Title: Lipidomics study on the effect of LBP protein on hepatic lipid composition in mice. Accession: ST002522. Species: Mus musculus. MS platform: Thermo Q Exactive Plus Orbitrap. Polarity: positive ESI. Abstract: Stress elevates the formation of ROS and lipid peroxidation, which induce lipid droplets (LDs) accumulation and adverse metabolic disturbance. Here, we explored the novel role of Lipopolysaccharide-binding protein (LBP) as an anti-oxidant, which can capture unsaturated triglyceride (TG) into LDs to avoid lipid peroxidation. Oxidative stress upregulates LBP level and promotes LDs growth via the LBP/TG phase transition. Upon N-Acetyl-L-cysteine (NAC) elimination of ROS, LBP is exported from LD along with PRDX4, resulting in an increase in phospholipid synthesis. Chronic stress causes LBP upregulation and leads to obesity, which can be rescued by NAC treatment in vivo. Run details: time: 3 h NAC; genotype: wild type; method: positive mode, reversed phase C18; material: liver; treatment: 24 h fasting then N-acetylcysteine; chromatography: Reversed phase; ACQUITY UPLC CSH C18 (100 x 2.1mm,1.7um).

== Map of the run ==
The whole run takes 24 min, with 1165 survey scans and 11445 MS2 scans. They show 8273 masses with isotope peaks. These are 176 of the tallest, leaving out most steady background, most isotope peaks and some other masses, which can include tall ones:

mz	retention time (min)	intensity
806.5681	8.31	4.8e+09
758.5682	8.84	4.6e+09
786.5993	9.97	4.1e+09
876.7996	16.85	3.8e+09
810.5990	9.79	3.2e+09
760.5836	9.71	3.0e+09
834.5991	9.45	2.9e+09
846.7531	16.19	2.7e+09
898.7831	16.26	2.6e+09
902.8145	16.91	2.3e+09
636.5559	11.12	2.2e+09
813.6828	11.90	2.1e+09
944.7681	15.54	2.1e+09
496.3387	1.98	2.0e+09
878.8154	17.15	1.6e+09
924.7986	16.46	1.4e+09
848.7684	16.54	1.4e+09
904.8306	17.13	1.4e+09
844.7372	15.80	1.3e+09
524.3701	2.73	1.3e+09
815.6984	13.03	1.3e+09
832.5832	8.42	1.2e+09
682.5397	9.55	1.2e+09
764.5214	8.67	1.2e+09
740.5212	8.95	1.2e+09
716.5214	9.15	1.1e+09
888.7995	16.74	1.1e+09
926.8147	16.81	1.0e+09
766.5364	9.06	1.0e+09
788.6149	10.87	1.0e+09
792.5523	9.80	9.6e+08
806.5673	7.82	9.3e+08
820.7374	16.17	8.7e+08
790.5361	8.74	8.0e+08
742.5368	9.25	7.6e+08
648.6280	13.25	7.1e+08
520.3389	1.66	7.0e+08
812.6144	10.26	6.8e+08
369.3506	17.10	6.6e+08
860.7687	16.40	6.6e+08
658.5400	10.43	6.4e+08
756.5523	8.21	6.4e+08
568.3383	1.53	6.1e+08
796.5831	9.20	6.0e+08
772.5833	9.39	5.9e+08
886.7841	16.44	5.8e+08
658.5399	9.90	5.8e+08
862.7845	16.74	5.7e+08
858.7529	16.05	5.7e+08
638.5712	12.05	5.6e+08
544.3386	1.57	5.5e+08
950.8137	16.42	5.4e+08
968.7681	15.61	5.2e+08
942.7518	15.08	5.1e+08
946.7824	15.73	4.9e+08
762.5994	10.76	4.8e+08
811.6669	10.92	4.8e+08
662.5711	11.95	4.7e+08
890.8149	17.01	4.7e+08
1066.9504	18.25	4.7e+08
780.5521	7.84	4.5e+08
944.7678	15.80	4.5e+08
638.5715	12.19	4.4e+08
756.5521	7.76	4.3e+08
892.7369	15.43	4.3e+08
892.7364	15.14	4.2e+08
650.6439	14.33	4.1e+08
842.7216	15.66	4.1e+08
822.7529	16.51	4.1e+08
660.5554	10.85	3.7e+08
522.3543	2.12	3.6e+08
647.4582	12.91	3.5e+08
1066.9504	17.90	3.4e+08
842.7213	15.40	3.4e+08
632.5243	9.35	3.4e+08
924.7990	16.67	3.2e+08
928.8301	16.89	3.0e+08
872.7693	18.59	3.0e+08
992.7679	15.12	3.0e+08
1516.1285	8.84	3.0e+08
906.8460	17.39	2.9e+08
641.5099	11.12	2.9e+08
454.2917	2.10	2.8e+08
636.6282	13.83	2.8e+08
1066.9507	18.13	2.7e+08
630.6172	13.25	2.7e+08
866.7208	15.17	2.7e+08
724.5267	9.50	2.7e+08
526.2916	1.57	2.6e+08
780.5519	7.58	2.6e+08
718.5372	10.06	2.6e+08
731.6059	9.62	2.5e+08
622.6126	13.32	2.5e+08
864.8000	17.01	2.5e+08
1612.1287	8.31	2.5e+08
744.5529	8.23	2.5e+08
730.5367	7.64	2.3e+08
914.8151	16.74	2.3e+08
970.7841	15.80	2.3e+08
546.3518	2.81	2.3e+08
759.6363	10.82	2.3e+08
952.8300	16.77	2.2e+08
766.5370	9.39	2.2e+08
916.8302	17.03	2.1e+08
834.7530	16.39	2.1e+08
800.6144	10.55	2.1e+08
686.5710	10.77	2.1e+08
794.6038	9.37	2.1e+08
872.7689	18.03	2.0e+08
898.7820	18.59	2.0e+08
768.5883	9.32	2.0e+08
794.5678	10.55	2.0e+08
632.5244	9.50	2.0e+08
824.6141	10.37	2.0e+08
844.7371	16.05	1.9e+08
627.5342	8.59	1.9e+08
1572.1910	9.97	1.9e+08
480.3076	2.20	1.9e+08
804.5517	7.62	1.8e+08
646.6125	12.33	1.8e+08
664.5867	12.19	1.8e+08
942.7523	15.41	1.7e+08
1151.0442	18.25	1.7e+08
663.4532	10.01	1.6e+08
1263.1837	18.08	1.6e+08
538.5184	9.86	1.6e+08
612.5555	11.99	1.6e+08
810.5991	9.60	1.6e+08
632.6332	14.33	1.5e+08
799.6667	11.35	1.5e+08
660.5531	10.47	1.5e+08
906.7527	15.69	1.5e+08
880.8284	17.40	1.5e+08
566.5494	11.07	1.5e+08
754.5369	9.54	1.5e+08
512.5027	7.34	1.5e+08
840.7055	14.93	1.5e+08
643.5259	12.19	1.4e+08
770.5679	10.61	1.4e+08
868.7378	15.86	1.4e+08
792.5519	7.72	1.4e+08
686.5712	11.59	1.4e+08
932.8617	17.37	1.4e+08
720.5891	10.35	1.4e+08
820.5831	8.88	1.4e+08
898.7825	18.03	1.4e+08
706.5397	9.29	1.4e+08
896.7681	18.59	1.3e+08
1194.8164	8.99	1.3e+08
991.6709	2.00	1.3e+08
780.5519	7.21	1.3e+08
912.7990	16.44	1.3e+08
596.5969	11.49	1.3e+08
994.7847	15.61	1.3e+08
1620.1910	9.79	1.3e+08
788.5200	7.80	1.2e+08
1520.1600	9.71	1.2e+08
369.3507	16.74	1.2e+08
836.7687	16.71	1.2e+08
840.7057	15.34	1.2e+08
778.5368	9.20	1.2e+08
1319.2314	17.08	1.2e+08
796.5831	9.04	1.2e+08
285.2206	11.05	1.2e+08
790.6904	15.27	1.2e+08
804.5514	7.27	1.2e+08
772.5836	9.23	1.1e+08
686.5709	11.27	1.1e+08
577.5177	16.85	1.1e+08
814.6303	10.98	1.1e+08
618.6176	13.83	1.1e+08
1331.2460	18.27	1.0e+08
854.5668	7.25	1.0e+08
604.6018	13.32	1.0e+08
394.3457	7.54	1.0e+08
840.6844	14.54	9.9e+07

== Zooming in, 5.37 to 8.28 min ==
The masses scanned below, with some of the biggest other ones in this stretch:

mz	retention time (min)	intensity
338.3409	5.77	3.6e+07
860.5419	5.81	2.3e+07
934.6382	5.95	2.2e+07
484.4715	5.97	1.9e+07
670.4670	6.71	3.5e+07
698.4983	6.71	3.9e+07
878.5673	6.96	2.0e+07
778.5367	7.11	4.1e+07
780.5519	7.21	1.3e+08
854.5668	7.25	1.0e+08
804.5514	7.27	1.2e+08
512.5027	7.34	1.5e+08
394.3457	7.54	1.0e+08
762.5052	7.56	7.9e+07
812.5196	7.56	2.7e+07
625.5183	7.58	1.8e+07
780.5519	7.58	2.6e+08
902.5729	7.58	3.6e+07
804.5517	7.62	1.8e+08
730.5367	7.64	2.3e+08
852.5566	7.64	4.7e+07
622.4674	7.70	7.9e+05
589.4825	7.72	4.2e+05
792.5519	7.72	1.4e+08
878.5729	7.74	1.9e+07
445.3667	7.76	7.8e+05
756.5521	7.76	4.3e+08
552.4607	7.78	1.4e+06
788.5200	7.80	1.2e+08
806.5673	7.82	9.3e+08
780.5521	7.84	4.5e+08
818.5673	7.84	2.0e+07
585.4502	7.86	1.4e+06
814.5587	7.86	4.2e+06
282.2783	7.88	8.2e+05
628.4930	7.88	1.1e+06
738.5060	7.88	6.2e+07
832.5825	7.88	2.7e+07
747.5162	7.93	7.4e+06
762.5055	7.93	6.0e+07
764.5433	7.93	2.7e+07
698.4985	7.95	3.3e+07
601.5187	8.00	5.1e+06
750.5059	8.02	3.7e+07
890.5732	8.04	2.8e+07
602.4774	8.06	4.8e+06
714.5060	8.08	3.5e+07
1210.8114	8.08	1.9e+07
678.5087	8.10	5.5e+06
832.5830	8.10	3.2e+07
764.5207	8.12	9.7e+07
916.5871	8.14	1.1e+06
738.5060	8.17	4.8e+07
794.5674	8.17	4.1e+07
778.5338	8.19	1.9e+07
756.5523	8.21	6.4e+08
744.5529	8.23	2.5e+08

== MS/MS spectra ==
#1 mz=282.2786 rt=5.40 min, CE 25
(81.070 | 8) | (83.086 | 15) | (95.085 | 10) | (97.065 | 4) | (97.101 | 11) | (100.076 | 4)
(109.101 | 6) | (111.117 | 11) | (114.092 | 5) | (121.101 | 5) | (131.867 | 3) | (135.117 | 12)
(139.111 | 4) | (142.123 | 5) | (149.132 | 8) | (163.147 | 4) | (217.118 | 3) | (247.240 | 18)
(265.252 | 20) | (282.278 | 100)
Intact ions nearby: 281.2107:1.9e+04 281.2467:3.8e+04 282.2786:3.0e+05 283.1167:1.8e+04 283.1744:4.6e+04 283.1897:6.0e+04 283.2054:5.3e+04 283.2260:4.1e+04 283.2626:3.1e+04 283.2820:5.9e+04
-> Precursor loses NH3 to 265.252. Fragment formulas: 265.252 C18H33O+, 135.117 C10H15+, 111.117 C8H15+, 97.101 C7H13+, 95.085 C7H11+, 83.086 C6H11+. Tentatively the lipid FA 18:1 amide (C18H35NO, [M+H]+).

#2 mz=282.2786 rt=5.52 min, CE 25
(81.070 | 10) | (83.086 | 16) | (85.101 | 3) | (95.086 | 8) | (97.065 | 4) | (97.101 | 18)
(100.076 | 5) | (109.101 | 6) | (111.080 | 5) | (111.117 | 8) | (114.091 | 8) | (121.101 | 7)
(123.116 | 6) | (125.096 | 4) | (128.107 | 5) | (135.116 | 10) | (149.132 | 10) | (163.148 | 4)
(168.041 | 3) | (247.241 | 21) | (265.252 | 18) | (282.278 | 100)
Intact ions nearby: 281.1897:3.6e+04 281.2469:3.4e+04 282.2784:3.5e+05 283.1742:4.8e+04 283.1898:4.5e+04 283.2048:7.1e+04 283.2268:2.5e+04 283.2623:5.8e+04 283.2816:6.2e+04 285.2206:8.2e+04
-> Assigned ions: 97.101 C7H13+, 83.086 C6H11+. The ion is C18H36NO+. Likely class: Fatty Acyls.

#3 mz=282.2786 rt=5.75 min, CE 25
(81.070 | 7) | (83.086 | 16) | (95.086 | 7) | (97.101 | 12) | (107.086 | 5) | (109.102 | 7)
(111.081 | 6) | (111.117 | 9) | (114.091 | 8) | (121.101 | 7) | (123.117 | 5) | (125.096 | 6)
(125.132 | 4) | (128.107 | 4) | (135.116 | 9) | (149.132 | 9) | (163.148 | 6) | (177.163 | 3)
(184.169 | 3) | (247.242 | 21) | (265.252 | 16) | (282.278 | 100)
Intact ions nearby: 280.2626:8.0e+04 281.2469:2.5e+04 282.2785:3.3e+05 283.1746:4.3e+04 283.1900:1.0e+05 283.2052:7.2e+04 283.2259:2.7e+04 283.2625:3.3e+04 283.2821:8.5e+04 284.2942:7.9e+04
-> Neutral losses: H3N (ammonia) to 265.252. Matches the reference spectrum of FA 18:1 amide: C18H35NO, ion [M+H]+.

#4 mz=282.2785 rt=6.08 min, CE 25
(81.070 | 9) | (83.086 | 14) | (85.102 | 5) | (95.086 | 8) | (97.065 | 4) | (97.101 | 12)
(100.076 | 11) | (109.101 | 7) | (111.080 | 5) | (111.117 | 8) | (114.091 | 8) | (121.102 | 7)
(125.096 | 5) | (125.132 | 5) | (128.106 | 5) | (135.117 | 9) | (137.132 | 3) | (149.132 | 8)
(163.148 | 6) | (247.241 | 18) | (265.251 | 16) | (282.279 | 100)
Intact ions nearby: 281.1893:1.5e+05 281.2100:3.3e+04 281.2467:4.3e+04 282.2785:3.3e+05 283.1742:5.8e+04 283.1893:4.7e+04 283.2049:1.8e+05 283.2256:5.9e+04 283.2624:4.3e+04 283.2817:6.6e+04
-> Precursor loses H2O + NH3 to 247.241. Assigned product ions: 247.241 C18H31+, 83.086 C6H11+. Likely formula C18H35NO ([M+H]+, ion C18H36NO+). Likely class: Fatty Acyls.

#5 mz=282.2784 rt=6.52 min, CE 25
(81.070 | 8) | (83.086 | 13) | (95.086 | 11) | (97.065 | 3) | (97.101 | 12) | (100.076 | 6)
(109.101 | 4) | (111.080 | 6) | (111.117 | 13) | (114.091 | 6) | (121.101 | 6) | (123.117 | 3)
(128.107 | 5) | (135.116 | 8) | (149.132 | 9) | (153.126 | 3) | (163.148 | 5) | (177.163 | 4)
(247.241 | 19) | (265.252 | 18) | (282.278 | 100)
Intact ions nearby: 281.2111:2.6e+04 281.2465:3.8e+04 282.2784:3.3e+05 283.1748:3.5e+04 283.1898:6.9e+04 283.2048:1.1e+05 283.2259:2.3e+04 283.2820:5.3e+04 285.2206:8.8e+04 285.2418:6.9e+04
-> Precursor loses H2O + NH3 to 247.241. Peaks explained: 111.117 C8H15+, 97.101 C7H13+, 83.086 C6H11+. The ion is C18H36NO+. Likely class: Fatty Acyls.

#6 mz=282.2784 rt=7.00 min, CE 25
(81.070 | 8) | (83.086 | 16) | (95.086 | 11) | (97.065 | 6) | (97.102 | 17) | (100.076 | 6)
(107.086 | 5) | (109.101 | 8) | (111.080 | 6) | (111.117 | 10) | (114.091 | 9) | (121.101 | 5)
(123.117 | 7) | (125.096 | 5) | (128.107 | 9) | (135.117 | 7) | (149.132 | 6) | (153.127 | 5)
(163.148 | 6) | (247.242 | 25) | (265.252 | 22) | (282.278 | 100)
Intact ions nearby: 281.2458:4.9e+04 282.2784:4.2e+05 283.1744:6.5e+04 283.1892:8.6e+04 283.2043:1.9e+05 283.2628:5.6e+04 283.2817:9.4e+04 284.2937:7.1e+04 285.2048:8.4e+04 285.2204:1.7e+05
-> Assigned ions: 265.252 C18H33O+, 247.242 C18H31+, 111.117 C8H15+, 97.102 C7H13+, 95.086 C7H11+, 83.086 C6H11+. Level 3: C18H35NO | [M+H]+ | FA 18:1 amide or isomer.

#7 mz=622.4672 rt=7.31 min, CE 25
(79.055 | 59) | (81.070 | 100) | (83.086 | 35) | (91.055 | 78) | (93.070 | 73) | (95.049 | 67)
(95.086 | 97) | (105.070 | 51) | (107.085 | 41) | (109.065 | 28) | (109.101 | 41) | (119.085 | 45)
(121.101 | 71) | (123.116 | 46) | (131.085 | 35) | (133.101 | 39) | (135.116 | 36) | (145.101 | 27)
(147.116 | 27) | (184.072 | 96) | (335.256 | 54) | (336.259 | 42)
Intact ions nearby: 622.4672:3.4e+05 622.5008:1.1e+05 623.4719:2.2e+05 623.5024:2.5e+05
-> Small ions: 121.101 C9H13+, 95.086 C7H11+, 93.070 C7H9+, 91.055 C7H7+, 81.070 C6H9+. Often a marker: 91.055 (benzyl or tropylium); isomers are possible.

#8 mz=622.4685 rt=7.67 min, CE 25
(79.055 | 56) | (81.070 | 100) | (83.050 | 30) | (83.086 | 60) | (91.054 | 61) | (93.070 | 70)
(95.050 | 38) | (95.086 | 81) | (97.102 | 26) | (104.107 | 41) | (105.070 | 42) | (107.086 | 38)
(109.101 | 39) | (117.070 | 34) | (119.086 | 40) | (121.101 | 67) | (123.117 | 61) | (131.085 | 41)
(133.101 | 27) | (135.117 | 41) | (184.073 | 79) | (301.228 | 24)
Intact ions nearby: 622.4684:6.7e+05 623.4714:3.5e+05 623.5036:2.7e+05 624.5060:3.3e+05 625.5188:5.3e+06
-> Small ions: 123.117 C9H15+, 121.101 C9H13+, 95.086 C7H11+, 93.070 C7H9+, 81.070 C6H9+.

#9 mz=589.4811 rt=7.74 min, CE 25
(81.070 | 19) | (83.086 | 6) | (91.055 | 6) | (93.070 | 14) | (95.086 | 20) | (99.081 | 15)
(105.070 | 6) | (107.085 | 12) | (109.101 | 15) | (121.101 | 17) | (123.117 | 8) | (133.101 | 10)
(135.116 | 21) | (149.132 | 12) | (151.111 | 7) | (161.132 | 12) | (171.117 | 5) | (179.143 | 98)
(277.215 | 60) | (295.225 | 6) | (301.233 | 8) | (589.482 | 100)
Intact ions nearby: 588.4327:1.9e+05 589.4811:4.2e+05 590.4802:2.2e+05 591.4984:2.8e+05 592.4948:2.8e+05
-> Fragment formulas: 179.143 C12H19O+, 135.116 C10H15+, 95.086 C7H11+. Ion formula probably C37H65O5+.

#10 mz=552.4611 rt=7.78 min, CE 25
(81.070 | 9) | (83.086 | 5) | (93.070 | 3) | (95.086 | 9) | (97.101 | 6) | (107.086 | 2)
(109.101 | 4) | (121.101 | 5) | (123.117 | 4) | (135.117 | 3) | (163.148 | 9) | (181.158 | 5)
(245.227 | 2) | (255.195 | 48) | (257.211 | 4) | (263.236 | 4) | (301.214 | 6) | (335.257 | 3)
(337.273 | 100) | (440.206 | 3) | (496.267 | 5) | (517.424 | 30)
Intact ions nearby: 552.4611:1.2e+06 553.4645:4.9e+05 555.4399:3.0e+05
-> Fragment formulas: 517.424 C33H57O4+, 95.086 C7H11+. DG 12:1_18:2, C33H58O5, [M+NH4]+; diacylglycerol by its class-specific fragments.

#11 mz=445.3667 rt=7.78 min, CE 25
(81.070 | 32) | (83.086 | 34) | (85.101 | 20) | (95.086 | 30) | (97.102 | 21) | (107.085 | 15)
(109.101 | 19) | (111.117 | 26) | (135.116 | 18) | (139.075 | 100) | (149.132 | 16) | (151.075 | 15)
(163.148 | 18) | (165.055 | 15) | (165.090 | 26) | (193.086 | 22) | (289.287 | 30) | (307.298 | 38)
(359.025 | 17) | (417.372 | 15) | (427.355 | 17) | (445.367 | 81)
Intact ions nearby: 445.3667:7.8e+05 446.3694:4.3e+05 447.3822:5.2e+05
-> Fragments: 139.075 C8H11O2+, 95.086 C7H11+, 83.086 C6H11+, 81.070 C6H9+. Likely formula C29H48O3 ([M+H]+, ion C29H49O3+).

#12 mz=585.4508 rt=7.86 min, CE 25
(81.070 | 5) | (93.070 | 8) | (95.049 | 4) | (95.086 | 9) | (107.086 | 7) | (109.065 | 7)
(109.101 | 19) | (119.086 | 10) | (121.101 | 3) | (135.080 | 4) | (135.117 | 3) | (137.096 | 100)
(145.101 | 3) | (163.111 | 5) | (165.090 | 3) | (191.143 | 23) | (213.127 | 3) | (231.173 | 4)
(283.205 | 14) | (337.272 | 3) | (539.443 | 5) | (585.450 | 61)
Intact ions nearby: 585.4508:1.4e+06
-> Ion formula probably C37H61O5+.

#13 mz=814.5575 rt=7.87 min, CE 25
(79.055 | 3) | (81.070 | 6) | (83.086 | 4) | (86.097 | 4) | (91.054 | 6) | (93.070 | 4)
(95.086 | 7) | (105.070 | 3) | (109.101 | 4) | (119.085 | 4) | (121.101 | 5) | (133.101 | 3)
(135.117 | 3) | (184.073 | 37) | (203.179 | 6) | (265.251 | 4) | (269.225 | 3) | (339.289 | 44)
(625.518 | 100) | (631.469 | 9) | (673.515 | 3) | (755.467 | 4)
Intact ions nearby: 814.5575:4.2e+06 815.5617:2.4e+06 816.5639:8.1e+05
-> Fragment formulas: 339.289 C21H39O3+, 184.073 C5H15NO4P+. The ion is C44H81NO10P+. Likely class: Glycerophospholipids.

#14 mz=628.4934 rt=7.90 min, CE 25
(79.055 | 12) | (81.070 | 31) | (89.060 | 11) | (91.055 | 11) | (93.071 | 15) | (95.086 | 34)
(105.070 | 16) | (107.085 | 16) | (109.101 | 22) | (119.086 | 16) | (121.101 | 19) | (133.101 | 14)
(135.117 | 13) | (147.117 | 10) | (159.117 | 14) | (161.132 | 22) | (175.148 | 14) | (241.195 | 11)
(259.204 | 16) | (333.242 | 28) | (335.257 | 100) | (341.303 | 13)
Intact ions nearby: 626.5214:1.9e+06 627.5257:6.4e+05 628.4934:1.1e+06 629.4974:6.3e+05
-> Assigned ions: 335.257 C21H35O3+, 333.242 C21H33O3+, 95.086 C7H11+, 81.070 C6H9+. Likely formula C39H62O5 ([M+NH4]+, ion C39H66NO5+). Likely class: Glycerolipids.

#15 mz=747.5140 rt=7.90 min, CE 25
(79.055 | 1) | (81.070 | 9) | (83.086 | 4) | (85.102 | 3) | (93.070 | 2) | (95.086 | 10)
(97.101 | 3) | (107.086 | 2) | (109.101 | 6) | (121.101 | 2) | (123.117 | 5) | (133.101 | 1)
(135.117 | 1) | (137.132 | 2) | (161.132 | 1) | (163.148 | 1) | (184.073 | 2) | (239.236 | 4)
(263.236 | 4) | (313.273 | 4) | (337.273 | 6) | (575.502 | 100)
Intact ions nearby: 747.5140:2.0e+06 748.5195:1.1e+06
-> Fragments: 575.502 C37H67O4+, 337.273 C21H37O3+, 123.117 C9H15+, 109.101 C8H13+, 95.086 C7H11+, 81.070 C6H9+. Likely formula C40H75O10P ([M+H]+, ion C40H76O10P+).

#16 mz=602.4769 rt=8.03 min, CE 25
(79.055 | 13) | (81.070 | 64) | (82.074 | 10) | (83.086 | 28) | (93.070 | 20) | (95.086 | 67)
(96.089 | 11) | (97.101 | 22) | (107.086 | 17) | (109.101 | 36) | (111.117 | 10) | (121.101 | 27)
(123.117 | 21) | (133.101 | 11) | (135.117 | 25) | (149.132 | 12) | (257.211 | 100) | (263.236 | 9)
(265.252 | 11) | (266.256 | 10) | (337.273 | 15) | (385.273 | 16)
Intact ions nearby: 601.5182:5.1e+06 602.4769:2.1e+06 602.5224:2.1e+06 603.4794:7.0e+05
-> Fragment formulas: 257.211 C15H29O3+, 109.101 C8H13+, 95.086 C7H11+, 81.070 C6H9+. Lipid: DG 12:0_22:6 (C37H60O5, [M+NH4]+).

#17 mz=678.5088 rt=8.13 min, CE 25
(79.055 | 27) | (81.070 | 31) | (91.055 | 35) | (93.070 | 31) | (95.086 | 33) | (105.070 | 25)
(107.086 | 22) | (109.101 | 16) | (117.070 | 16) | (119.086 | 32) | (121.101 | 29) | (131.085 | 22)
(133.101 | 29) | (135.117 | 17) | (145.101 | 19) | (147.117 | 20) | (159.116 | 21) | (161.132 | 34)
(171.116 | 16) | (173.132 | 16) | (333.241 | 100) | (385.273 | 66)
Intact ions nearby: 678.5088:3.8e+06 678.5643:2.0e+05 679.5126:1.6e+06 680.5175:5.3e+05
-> diacylglycerol; DG 18:4_22:6; C43H64O5; [M+NH4]+.

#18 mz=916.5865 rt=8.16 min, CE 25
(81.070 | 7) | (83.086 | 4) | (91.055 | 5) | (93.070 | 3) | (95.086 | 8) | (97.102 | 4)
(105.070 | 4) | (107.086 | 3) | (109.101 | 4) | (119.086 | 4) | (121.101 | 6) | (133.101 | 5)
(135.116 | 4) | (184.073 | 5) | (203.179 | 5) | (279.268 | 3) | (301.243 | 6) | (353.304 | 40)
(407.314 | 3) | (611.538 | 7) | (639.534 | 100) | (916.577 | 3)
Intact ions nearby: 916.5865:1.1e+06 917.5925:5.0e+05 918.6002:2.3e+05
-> Fragments: 95.086 C7H11+, 81.070 C6H9+. Level 3: PI 39:5 | C48H83O13P | [M+NH4]+.

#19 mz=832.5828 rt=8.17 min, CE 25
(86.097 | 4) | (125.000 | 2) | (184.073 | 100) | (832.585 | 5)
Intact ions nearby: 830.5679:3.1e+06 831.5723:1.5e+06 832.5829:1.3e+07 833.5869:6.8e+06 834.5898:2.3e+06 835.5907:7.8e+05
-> Assigned product ions: 184.073 C5H15NO4P+, 86.097 C5H12N+. Likely formula C48H82NO8P ([M+H]+, ion C48H83NO8P+). Likely class: Glycerophospholipids.

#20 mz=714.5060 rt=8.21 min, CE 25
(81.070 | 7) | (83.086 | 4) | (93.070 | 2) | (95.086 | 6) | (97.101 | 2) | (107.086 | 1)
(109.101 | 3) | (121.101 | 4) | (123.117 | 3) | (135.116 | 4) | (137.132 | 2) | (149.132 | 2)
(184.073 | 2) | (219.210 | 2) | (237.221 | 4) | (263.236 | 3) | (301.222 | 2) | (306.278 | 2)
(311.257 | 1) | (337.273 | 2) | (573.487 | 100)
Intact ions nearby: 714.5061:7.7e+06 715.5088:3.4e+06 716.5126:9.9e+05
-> Assigned ions: 573.487 C37H65O4+, 81.070 C6H9+. phosphatidylethanolamine; PE 34:3; C39H72NO8P; [M+H]+.

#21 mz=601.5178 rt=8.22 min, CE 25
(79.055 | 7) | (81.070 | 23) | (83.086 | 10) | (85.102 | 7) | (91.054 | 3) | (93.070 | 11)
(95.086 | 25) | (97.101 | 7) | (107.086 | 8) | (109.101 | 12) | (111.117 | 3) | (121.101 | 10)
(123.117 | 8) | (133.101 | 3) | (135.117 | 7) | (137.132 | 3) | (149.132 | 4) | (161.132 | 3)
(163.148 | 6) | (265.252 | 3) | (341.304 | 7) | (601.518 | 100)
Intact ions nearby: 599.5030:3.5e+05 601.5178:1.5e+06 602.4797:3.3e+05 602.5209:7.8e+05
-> Assigned ions: 95.086 C7H11+, 81.070 C6H9+. The ion is C39H69O4+. Likely class: Glycerolipids.

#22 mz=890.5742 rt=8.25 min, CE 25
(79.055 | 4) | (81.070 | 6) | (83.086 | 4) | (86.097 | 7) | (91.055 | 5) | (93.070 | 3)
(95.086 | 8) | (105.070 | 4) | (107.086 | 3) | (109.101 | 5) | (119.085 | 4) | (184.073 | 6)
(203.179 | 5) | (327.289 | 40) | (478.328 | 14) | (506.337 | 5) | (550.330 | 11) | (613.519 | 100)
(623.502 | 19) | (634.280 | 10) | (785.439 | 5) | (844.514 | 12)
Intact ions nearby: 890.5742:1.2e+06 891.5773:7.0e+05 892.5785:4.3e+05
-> Fragments: 623.502 C34H72O7P+, 613.519 C40H69O4+, 327.289 C20H39O3+. Lipid: PI 37:4 (C46H81O13P, [M+NH4]+).

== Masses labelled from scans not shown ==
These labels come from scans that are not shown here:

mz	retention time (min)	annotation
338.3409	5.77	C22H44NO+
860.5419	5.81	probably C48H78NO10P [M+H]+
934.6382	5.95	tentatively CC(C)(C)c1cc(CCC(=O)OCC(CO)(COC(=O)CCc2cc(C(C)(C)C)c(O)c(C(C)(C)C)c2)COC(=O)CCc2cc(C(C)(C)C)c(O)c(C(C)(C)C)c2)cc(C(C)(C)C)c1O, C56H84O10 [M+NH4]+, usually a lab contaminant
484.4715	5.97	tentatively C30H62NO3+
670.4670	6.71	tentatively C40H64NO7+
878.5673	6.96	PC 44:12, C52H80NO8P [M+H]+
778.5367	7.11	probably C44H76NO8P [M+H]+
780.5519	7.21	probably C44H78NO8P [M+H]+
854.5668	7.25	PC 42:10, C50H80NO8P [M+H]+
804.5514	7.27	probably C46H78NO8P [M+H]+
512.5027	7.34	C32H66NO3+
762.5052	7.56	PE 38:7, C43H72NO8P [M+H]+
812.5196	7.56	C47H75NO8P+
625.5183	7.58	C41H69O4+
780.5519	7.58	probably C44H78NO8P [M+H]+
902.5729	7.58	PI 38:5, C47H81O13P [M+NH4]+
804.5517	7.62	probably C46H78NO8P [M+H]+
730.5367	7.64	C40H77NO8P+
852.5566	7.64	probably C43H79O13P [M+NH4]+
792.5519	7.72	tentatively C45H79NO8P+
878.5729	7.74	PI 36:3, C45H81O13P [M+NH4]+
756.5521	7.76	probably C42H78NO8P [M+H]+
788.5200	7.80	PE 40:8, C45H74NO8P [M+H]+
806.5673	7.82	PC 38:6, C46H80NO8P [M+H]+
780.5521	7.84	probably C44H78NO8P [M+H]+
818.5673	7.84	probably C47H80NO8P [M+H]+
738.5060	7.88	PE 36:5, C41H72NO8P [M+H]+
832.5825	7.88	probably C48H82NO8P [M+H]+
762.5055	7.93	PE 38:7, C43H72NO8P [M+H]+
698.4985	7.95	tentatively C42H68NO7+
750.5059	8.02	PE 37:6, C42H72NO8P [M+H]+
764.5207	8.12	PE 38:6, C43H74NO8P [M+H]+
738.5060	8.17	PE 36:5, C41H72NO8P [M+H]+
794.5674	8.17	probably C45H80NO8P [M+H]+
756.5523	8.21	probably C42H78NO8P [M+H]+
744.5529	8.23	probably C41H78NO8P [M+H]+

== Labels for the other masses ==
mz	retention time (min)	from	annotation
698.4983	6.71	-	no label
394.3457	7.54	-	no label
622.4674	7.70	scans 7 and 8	no label
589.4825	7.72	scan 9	tentatively C37H65O5+
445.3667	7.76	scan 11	probably C29H48O3 [M+H]+
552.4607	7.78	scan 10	DG 12:1_18:2, C33H58O5 [M+NH4]+
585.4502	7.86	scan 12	tentatively C37H61O5+
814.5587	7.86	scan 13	C44H81NO10P+
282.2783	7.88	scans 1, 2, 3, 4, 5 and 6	putatively FA 18:1 amide, C18H35NO [M+H]+, usually a lab contaminant
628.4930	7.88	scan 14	probably C39H62O5 [M+NH4]+
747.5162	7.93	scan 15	probably C40H75O10P [M+H]+
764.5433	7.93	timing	probably [M+NH4]+ of the molecule that gives 747.5162 (C40H75O10P)
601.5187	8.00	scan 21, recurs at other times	C39H69O4+ (perhaps background, or a peak's tail)
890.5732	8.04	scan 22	PI 37:4, C46H81O13P [M+NH4]+
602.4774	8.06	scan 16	DG 12:0_22:6, C37H60O5 [M+NH4]+
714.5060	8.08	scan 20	PE 34:3, C39H72NO8P [M+H]+
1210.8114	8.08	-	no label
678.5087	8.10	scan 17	DG 18:4_22:6, C43H64O5 [M+NH4]+
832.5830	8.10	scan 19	probably C48H82NO8P [M+H]+
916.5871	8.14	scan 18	PI 39:5, C48H83O13P [M+NH4]+
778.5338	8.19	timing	probably [M+Na]+ of the molecule that gives 756.5523 (C42H78NO8P)

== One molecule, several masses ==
- At 7.93 min, 2 masses probably come from one molecule, C40H75O10P: 747.5162 [M+H]+ and 764.5433 [M+NH4]+.
- At 8.21 min, 2 masses probably come from one molecule, C42H78NO8P: 756.5523 [M+H]+ and 778.5338 [M+Na]+.